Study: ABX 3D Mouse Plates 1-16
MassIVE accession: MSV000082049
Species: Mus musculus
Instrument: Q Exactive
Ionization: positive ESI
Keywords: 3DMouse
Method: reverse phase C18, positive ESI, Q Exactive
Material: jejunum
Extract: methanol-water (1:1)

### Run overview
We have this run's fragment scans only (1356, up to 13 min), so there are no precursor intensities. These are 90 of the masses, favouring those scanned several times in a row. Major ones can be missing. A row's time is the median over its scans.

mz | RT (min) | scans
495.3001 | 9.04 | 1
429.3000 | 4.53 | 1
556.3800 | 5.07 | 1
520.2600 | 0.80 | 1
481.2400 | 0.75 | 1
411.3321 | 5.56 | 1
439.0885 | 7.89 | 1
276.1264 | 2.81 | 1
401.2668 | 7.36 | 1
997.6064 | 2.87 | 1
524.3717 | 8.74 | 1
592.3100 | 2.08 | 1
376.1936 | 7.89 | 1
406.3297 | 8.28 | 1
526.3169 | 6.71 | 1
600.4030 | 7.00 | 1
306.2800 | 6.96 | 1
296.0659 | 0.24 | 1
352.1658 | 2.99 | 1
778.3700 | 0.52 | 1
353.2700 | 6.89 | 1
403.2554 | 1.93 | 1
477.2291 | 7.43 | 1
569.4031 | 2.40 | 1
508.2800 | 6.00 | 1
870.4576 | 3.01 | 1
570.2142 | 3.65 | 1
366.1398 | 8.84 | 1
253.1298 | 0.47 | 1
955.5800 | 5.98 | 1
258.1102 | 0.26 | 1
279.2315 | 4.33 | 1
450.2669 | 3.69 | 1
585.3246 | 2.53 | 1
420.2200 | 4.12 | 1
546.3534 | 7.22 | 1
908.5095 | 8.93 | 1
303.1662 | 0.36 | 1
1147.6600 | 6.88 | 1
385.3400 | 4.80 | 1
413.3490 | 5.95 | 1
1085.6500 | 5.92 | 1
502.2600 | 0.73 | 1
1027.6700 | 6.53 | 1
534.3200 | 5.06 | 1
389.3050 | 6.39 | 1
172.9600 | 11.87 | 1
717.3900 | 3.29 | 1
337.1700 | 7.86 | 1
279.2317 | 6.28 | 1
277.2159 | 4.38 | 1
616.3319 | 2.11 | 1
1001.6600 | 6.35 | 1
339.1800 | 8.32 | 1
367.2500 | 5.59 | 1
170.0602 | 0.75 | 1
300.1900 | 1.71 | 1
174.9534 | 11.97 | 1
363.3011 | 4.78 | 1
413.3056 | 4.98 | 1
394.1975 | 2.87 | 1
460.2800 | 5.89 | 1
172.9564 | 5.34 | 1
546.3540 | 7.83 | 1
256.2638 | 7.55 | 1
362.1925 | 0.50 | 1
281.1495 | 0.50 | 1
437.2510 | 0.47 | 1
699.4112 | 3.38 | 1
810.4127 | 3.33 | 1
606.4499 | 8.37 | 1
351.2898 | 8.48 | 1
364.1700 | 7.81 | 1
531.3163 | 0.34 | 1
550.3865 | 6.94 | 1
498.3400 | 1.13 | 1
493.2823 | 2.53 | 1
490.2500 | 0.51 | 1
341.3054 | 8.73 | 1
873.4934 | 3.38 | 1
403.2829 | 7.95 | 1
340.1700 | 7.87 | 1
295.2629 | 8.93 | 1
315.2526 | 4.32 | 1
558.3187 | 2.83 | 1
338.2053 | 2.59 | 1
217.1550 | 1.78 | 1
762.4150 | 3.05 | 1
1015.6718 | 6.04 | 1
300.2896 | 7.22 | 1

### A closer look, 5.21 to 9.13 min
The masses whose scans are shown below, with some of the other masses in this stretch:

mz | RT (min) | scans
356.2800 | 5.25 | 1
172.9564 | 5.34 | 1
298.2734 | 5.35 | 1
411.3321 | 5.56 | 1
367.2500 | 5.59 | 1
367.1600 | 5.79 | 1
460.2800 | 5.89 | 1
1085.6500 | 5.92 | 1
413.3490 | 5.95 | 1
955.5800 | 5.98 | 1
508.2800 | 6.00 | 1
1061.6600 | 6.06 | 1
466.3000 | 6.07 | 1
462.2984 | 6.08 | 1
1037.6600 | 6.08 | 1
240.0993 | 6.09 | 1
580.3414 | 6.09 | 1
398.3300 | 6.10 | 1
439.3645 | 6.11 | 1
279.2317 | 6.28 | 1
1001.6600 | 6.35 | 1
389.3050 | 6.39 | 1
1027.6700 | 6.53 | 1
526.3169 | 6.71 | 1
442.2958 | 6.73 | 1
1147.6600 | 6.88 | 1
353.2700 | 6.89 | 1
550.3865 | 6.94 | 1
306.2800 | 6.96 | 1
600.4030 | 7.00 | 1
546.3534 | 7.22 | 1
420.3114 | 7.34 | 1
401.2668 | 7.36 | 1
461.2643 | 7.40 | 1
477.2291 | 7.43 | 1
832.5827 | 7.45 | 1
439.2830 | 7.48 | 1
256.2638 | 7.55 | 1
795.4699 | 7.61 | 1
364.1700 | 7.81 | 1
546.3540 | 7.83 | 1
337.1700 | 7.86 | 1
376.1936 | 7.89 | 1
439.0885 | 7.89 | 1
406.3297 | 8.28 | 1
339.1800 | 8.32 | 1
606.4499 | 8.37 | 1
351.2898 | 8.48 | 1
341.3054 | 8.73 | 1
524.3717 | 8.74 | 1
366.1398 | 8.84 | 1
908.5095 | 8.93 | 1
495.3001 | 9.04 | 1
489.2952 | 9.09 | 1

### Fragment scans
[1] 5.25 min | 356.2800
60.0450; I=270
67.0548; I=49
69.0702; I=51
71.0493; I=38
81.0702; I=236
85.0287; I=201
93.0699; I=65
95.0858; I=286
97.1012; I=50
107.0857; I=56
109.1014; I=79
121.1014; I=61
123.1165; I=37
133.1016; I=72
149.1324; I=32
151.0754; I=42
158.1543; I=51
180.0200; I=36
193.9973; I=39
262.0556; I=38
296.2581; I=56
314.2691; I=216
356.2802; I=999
The ion is C20H38NO4+.
Peaks:
  60.0450 C2H6NO+
  67.0548 C5H7+
  69.0702 C5H9+
  71.0493 C4H7O+
  81.0702 C6H9+
  85.0287 C4H5O2+
  93.0699 C7H9+
  95.0858 C7H11+
  97.1012 C7H13+
  107.0857 C8H11+
  109.1014 C8H13+
  121.1014 C9H13+
  123.1165 C9H15+
  133.1016 C10H13+
  149.1324 C11H17+
  151.0754 C9H11O2+
  158.1543 C9H20NO+
  296.2581 C18H34NO2+ (C2H4O2 lost)
  314.2691 C18H36NO3+ (C2H2O lost)
  356.2802 precursor

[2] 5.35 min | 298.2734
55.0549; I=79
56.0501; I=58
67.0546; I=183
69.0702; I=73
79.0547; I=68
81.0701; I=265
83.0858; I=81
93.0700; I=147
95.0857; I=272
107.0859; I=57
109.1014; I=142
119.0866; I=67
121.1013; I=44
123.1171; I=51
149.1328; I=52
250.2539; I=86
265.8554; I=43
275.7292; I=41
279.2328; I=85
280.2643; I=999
The ion is C18H36NO2+.
Peaks:
  55.0549 C4H7+
  56.0501 C3H6N+
  67.0546 C5H7+
  69.0702 C5H9+
  79.0547 C6H7+
  81.0701 C6H9+
  83.0858 C6H11+
  93.0700 C7H9+
  95.0857 C7H11+
  107.0859 C8H11+
  109.1014 C8H13+
  119.0866 C9H11+
  121.1013 C9H13+
  123.1171 C9H15+
  149.1328 C11H17+
  250.2539 C17H32N+ (CH4O2 lost)
  280.2643 C18H34NO+ (H2O lost)

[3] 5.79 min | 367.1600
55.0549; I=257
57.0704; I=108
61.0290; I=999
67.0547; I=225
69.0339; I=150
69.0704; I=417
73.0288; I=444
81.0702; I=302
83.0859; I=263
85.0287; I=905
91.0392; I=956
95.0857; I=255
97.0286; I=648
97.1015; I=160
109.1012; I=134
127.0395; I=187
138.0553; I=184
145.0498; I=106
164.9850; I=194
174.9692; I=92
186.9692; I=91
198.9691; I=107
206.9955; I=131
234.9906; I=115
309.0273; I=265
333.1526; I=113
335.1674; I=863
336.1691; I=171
Ranked ion formulas (unconfirmed): C15H27O10+ 0.77. The first would be C15H26O10 as [M+H]+. If C15H27O10+: peaks explained: 145.0498 C6H9O4+, 127.0395 C6H7O3+, 109.1012 C8H13+, 97.1015 C7H13+, 97.0286 C5H5O2+, 95.0857 C7H11+, 91.0392 C3H7O3+, 85.0287 C4H5O2+, 83.0859 C6H11+, 81.0702 C6H9+, 73.0288 C3H5O2+, 69.0704 C5H9+, 69.0339 C4H5O+, 67.0547 C5H7+, 61.0290 C2H5O2+, 57.0704 C4H9+, 55.0549 C4H7+.

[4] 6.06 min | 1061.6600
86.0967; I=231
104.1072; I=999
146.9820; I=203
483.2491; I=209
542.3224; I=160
Best ion formula, uncertain: C52H100N2NaO14P2+.
Peaks:
  86.0967 C5H12N+
  104.1072 C5H14NO+
  146.9820 C2H5NaO4P+

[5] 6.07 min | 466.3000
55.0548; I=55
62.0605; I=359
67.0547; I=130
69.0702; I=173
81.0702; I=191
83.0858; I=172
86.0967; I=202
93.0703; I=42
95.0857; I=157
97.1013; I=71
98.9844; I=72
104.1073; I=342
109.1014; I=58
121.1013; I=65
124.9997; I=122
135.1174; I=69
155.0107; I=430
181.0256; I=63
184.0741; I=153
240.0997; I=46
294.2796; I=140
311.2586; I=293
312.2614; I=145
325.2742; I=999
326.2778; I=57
Small ions: 135.1174 C10H15+, 121.1013 C9H13+, 109.1014 C8H13+, 104.1073 C5H14NO+, 97.1013 C7H13+, 95.0857 C7H11+, 86.0967 C5H12N+, 83.0858 C6H11+, 81.0702 C6H9+, 69.0702 C5H9+, 67.0547 C5H7+, 62.0605 C2H8NO+, 55.0548 C4H7+.

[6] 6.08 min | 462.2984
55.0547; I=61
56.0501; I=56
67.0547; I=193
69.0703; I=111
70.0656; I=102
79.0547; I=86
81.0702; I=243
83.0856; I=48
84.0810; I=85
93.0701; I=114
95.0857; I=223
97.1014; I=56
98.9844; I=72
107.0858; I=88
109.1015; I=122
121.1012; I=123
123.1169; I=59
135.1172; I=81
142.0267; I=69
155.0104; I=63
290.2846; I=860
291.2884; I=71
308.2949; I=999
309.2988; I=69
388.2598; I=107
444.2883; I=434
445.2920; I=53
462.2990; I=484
Likely the lipid LPE O-18:3 (C23H44NO6P, [M+H]+).
Peaks:
  55.0547 C4H7+
  56.0501 C3H6N+
  67.0547 C5H7+
  69.0703 C5H9+
  70.0656 C4H8N+
  79.0547 C6H7+
  81.0702 C6H9+
  83.0856 C6H11+
  84.0810 C5H10N+
  93.0701 C7H9+
  95.0857 C7H11+
  97.1014 C7H13+
  98.9844 H4O4P+
  107.0858 C8H11+
  109.1015 C8H13+
  121.1012 C9H13+
  123.1169 C9H15+
  135.1172 C10H15+
  142.0267 C2H9NO4P+
  155.0104 C3H8O5P+
  290.2846 C20H36N+
  308.2949 C20H38NO+
  444.2883 C23H43NO5P+ (H2O lost)
  462.2990 precursor

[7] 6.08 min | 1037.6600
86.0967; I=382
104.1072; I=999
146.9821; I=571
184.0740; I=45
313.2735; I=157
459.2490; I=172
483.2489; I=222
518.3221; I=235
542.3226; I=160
Tentatively the lipid LPC 17:1 (C25H50NO7P, [2M+Na]+). This ion alone may not settle the call.
Peaks:
  86.0967 C5H12N+
  104.1072 C5H14NO+
  146.9821 C2H5NaO4P+
  518.3221 C24H50NNaO7P+

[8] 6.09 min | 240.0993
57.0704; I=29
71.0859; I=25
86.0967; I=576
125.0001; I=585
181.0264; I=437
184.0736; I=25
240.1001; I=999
Tentatively C[N+](C)(C)CCOP(=O)(O)OCCC=O or a related isomer (C8H19NO5P, [M]+). Class: Organic phosphoric acids and derivatives.
Peaks:
  57.0704 C4H9+
  71.0859 C5H11+
  86.0967 C5H12N+
  125.0001 C2H6O4P+
  181.0264 C5H10O5P+ (C3H9N lost)
  184.0736 C5H15NO4P+ (C3H4O lost)
  240.1001 precursor

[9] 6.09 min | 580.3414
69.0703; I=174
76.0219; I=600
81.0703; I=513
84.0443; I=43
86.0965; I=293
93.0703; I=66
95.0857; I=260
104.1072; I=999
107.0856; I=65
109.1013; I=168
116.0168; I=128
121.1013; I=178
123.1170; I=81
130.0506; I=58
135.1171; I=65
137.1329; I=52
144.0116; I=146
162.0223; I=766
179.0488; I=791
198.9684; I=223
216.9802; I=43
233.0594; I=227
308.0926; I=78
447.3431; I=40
Tentatively CC(C)=CCCC(C)=CCCC(C)=CCCC(C)=CCSCC(NC(=O)CCC(N)C(=O)O)C(=O)NCC(=O)O or a related isomer (C30H49N3O6S, [M+H]+).
Peaks:
  69.0703 C5H9+
  76.0219 C2H6NS+
  81.0703 C6H9+
  84.0443 C4H6NO+
  86.0965 C5H12N+
  93.0703 C7H9+
  95.0857 C7H11+
  104.1072 C5H14NO+
  107.0856 C8H11+
  109.1013 C8H13+
  116.0168 C4H6NOS+
  121.1013 C9H13+
  123.1170 C9H15+
  130.0506 C5H8NO3+
  135.1171 C10H15+
  137.1329 C10H17+
  144.0116 C5H6NO2S+
  162.0223 C5H8NO3S+
  216.9802 C7H5O6S+

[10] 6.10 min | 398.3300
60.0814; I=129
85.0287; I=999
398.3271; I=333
Small ions: 85.0287 C4H5O2+, 60.0814 C3H10N+.

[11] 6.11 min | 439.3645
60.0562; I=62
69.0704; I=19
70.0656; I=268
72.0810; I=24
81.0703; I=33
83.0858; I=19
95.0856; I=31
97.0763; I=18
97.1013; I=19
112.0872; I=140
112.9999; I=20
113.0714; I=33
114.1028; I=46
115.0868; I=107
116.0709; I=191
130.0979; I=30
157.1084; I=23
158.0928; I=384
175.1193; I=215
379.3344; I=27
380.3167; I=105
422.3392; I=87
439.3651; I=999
Tentatively the lipid FA 18:1 amide of arginine (C24H46N4O3, [M+H]+).
Peaks:
  69.0704 C5H9+
  70.0656 C4H8N+
  72.0810 C4H10N+
  81.0703 C6H9+
  83.0858 C6H11+
  95.0856 C7H11+
  97.0763 C5H9N2+
  97.1013 C7H13+
  112.0872 C5H10N3+
  113.0714 C5H9N2O+
  114.1028 C5H12N3+
  115.0868 C5H11N2O+
  116.0709 C5H10NO2+
  130.0979 C5H12N3O+
  157.1084 C6H13N4O+
  158.0928 C6H12N3O2+
  175.1193 C6H15N4O2+
  380.3167 C23H42NO3+ (CH5N3 lost)
  422.3392 C24H44N3O3+ (NH3 lost)
  439.3651 precursor

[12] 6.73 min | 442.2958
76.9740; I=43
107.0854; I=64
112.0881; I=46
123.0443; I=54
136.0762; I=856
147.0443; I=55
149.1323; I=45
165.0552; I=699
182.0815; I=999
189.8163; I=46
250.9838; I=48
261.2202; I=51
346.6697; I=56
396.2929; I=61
Tentative: FA 18:3 amide of tyrosine (C27H39NO4, [M+H]+). (N-acyl amide).
Peaks:
  107.0854 C8H11+
  123.0443 C7H7O2+
  136.0762 C8H10NO+
  147.0443 C9H7O2+
  149.1323 C11H17+
  165.0552 C9H9O3+
  182.0815 C9H12NO3+

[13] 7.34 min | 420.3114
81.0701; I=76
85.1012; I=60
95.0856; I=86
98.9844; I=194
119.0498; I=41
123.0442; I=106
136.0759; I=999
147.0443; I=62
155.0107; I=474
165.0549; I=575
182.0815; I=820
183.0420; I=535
Level 3: C25H41NO4 | [M+H]+ | Tyr-C16:0 or isomer | CCCCCCCCCCCCCCCC(=O)NC(Cc1ccc(O)cc1)C(=O)O Chain isomers are possible. Belongs to Organic acids and derivatives / Carboxylic acids and derivatives.
Peaks:
  81.0701 C6H9+
  85.1012 C6H13+
  95.0856 C7H11+
  119.0498 C8H7O+
  123.0442 C7H7O2+
  136.0759 C8H10NO+
  147.0443 C9H7O2+
  165.0549 C9H9O3+
  182.0815 C9H12NO3+

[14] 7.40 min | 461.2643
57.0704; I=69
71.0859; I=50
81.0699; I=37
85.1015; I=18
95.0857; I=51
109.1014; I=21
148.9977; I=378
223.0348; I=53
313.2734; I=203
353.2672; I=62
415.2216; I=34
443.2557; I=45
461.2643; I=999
Tentatively CCCCCCCCCCCCCCCC(=O)OCC(O)COP(=O)(O)OCC or a related isomer (C21H43O7P, [M+Na]+). Class: Glycerophospholipids.
Peaks:
  57.0704 C4H9+
  71.0859 C5H11+
  81.0699 C6H9+
  85.1015 C6H13+
  95.0857 C7H11+
  109.1014 C8H13+
  148.9977 C2H7NaO4P+
  223.0348 C5H13NaO6P+
  313.2734 C19H37O3+
  353.2672 C19H38NaO4+
  415.2216 C19H37NaO6P+ (C2H6O lost)
  443.2557 C21H41NaO6P+ (H2O lost)
  461.2643 precursor

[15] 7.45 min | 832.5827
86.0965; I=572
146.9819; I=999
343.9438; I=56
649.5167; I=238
[M+Na]+ of PC 38:4, C46H84NO8P. This ion alone may not settle the call.
Peaks:
  86.0965 C5H12N+
  146.9819 C2H5NaO4P+

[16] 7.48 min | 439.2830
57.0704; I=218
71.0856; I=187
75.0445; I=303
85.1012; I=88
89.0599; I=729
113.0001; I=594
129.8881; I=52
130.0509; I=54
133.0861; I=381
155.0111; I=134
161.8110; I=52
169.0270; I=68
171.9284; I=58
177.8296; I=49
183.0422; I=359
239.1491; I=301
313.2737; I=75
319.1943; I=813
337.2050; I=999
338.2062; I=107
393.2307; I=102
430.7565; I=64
Comes out with scan 14, and the two masses fit one molecule, C21H43O7P, as [M+Na]+ there and [M+H]+ here. That would make the ion C21H44O7P+.
Peaks:
  57.0704 C4H9+
  71.0856 C5H11+
  75.0445 C3H7O2+
  85.1012 C6H13+
  89.0599 C4H9O2+
  113.0001 CH6O4P+
  133.0861 C6H13O3+
  155.0111 C3H8O5P+
  169.0270 C4H10O5P+
  183.0422 C5H12O5P+
  313.2737 C19H37O3+

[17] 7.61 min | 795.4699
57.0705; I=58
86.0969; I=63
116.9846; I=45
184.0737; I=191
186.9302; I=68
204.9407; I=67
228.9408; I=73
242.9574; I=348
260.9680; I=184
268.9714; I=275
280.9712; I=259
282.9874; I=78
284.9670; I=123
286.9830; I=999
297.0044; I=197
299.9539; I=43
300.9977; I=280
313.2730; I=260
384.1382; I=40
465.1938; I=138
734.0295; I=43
Small ions: 86.0969 C5H12N+, 57.0705 C4H9+.

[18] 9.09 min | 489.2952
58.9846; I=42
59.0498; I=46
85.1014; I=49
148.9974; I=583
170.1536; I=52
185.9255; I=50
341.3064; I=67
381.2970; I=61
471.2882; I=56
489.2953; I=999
Likely formula C23H47O7P ([M+Na]+, ion C23H47NaO7P+). Class: Glycerophospholipids.
Ranked candidates for C23H47O7P [M+Na]+:
  CCCCCCCCCCCCCCCCCC(=O)OCC(O)COP(=O)(O)OCC (in silico), p=15%
  CCCCCCCCCCCCCCCCCC(=O)OCC(O)COP(=O)(OC)OC (in silico), p=3%
  something else, p=82%
Peaks:
  59.0498 C3H7O+
  85.1014 C6H13+
  148.9974 C2H7NaO4P+
  341.3064 C21H41O3+
  381.2970 C21H42NaO4+
  489.2953 precursor

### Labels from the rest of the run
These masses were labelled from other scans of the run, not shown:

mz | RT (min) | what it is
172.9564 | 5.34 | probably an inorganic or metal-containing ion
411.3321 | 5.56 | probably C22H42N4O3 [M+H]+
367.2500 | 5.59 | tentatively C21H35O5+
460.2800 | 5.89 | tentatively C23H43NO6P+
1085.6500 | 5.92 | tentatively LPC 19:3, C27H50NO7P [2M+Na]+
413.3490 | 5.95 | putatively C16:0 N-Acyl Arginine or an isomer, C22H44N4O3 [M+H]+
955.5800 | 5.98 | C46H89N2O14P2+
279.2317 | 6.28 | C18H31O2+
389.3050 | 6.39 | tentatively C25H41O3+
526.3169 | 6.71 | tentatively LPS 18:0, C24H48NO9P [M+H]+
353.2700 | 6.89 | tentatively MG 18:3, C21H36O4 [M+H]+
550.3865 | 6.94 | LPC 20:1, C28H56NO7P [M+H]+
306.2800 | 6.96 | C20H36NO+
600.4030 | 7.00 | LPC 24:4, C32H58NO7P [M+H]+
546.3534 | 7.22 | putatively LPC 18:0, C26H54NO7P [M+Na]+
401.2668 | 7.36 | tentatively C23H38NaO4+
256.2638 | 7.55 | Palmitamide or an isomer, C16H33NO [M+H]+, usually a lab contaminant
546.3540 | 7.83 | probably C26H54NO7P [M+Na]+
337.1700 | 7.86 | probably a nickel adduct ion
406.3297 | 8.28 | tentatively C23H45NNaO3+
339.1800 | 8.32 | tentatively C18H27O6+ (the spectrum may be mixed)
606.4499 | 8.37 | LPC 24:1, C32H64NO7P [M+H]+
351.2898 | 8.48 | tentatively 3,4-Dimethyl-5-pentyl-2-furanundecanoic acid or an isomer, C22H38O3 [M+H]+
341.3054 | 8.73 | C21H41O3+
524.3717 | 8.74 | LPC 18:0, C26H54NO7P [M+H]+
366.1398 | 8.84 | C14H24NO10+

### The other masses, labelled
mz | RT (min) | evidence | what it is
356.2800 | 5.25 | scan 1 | C20H38NO4+
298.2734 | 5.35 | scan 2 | C18H36NO2+
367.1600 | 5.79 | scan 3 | unknown
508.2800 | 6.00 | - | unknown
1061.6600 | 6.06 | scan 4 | tentatively C52H100N2NaO14P2+
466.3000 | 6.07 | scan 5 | unknown
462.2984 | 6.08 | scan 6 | likely LPE O-18:3, C23H44NO6P [M+H]+
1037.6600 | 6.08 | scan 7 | tentatively LPC 17:1, C25H50NO7P [2M+Na]+
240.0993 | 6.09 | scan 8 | tentatively C[N+](C)(C)CCOP(=O)(O)OCCC=O or an isomer, C8H19NO5P [M]+
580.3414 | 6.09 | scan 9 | tentatively CC(C)=CCCC(C)=CCCC(C)=CCCC(C)=CCSCC(NC(=O)CCC(N)C(=O)O)C(=O)NCC(=O)O or an isomer, C30H49N3O6S [M+H]+
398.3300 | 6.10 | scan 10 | unknown
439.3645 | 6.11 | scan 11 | tentatively FA 18:1 amide of arginine, C24H46N4O3 [M+H]+
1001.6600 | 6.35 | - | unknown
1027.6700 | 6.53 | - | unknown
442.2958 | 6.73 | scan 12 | tentatively FA 18:3 amide of tyrosine or an isomer, C27H39NO4 [M+H]+
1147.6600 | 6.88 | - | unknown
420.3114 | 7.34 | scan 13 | tentatively Tyr-C16:0 or an isomer, C25H41NO4 [M+H]+
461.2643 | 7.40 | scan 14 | tentatively CCCCCCCCCCCCCCCC(=O)OCC(O)COP(=O)(O)OCC or an isomer, C21H43O7P [M+Na]+
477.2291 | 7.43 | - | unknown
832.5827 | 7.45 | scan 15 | likely PC 38:4, C46H84NO8P [M+Na]+
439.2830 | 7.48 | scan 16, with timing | probably [M+H]+ of the molecule that gives 461.2643 (tentatively CCCCCCCCCCCCCCCC(=O)OCC(O)COP(=O)(O)OCC or an isomer)
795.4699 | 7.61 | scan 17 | unknown
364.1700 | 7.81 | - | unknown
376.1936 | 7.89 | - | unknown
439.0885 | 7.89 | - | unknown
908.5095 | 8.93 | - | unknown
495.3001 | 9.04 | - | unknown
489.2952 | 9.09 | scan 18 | probably C23H47O7P [M+Na]+

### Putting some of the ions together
- At 7.40 min, 2 masses probably come from one molecule, tentatively CCCCCCCCCCCCCCCC(=O)OCC(O)COP(=O)(O)OCC or an isomer (C21H43O7P): 461.2643 [M+Na]+ and 439.2830 [M+H]+.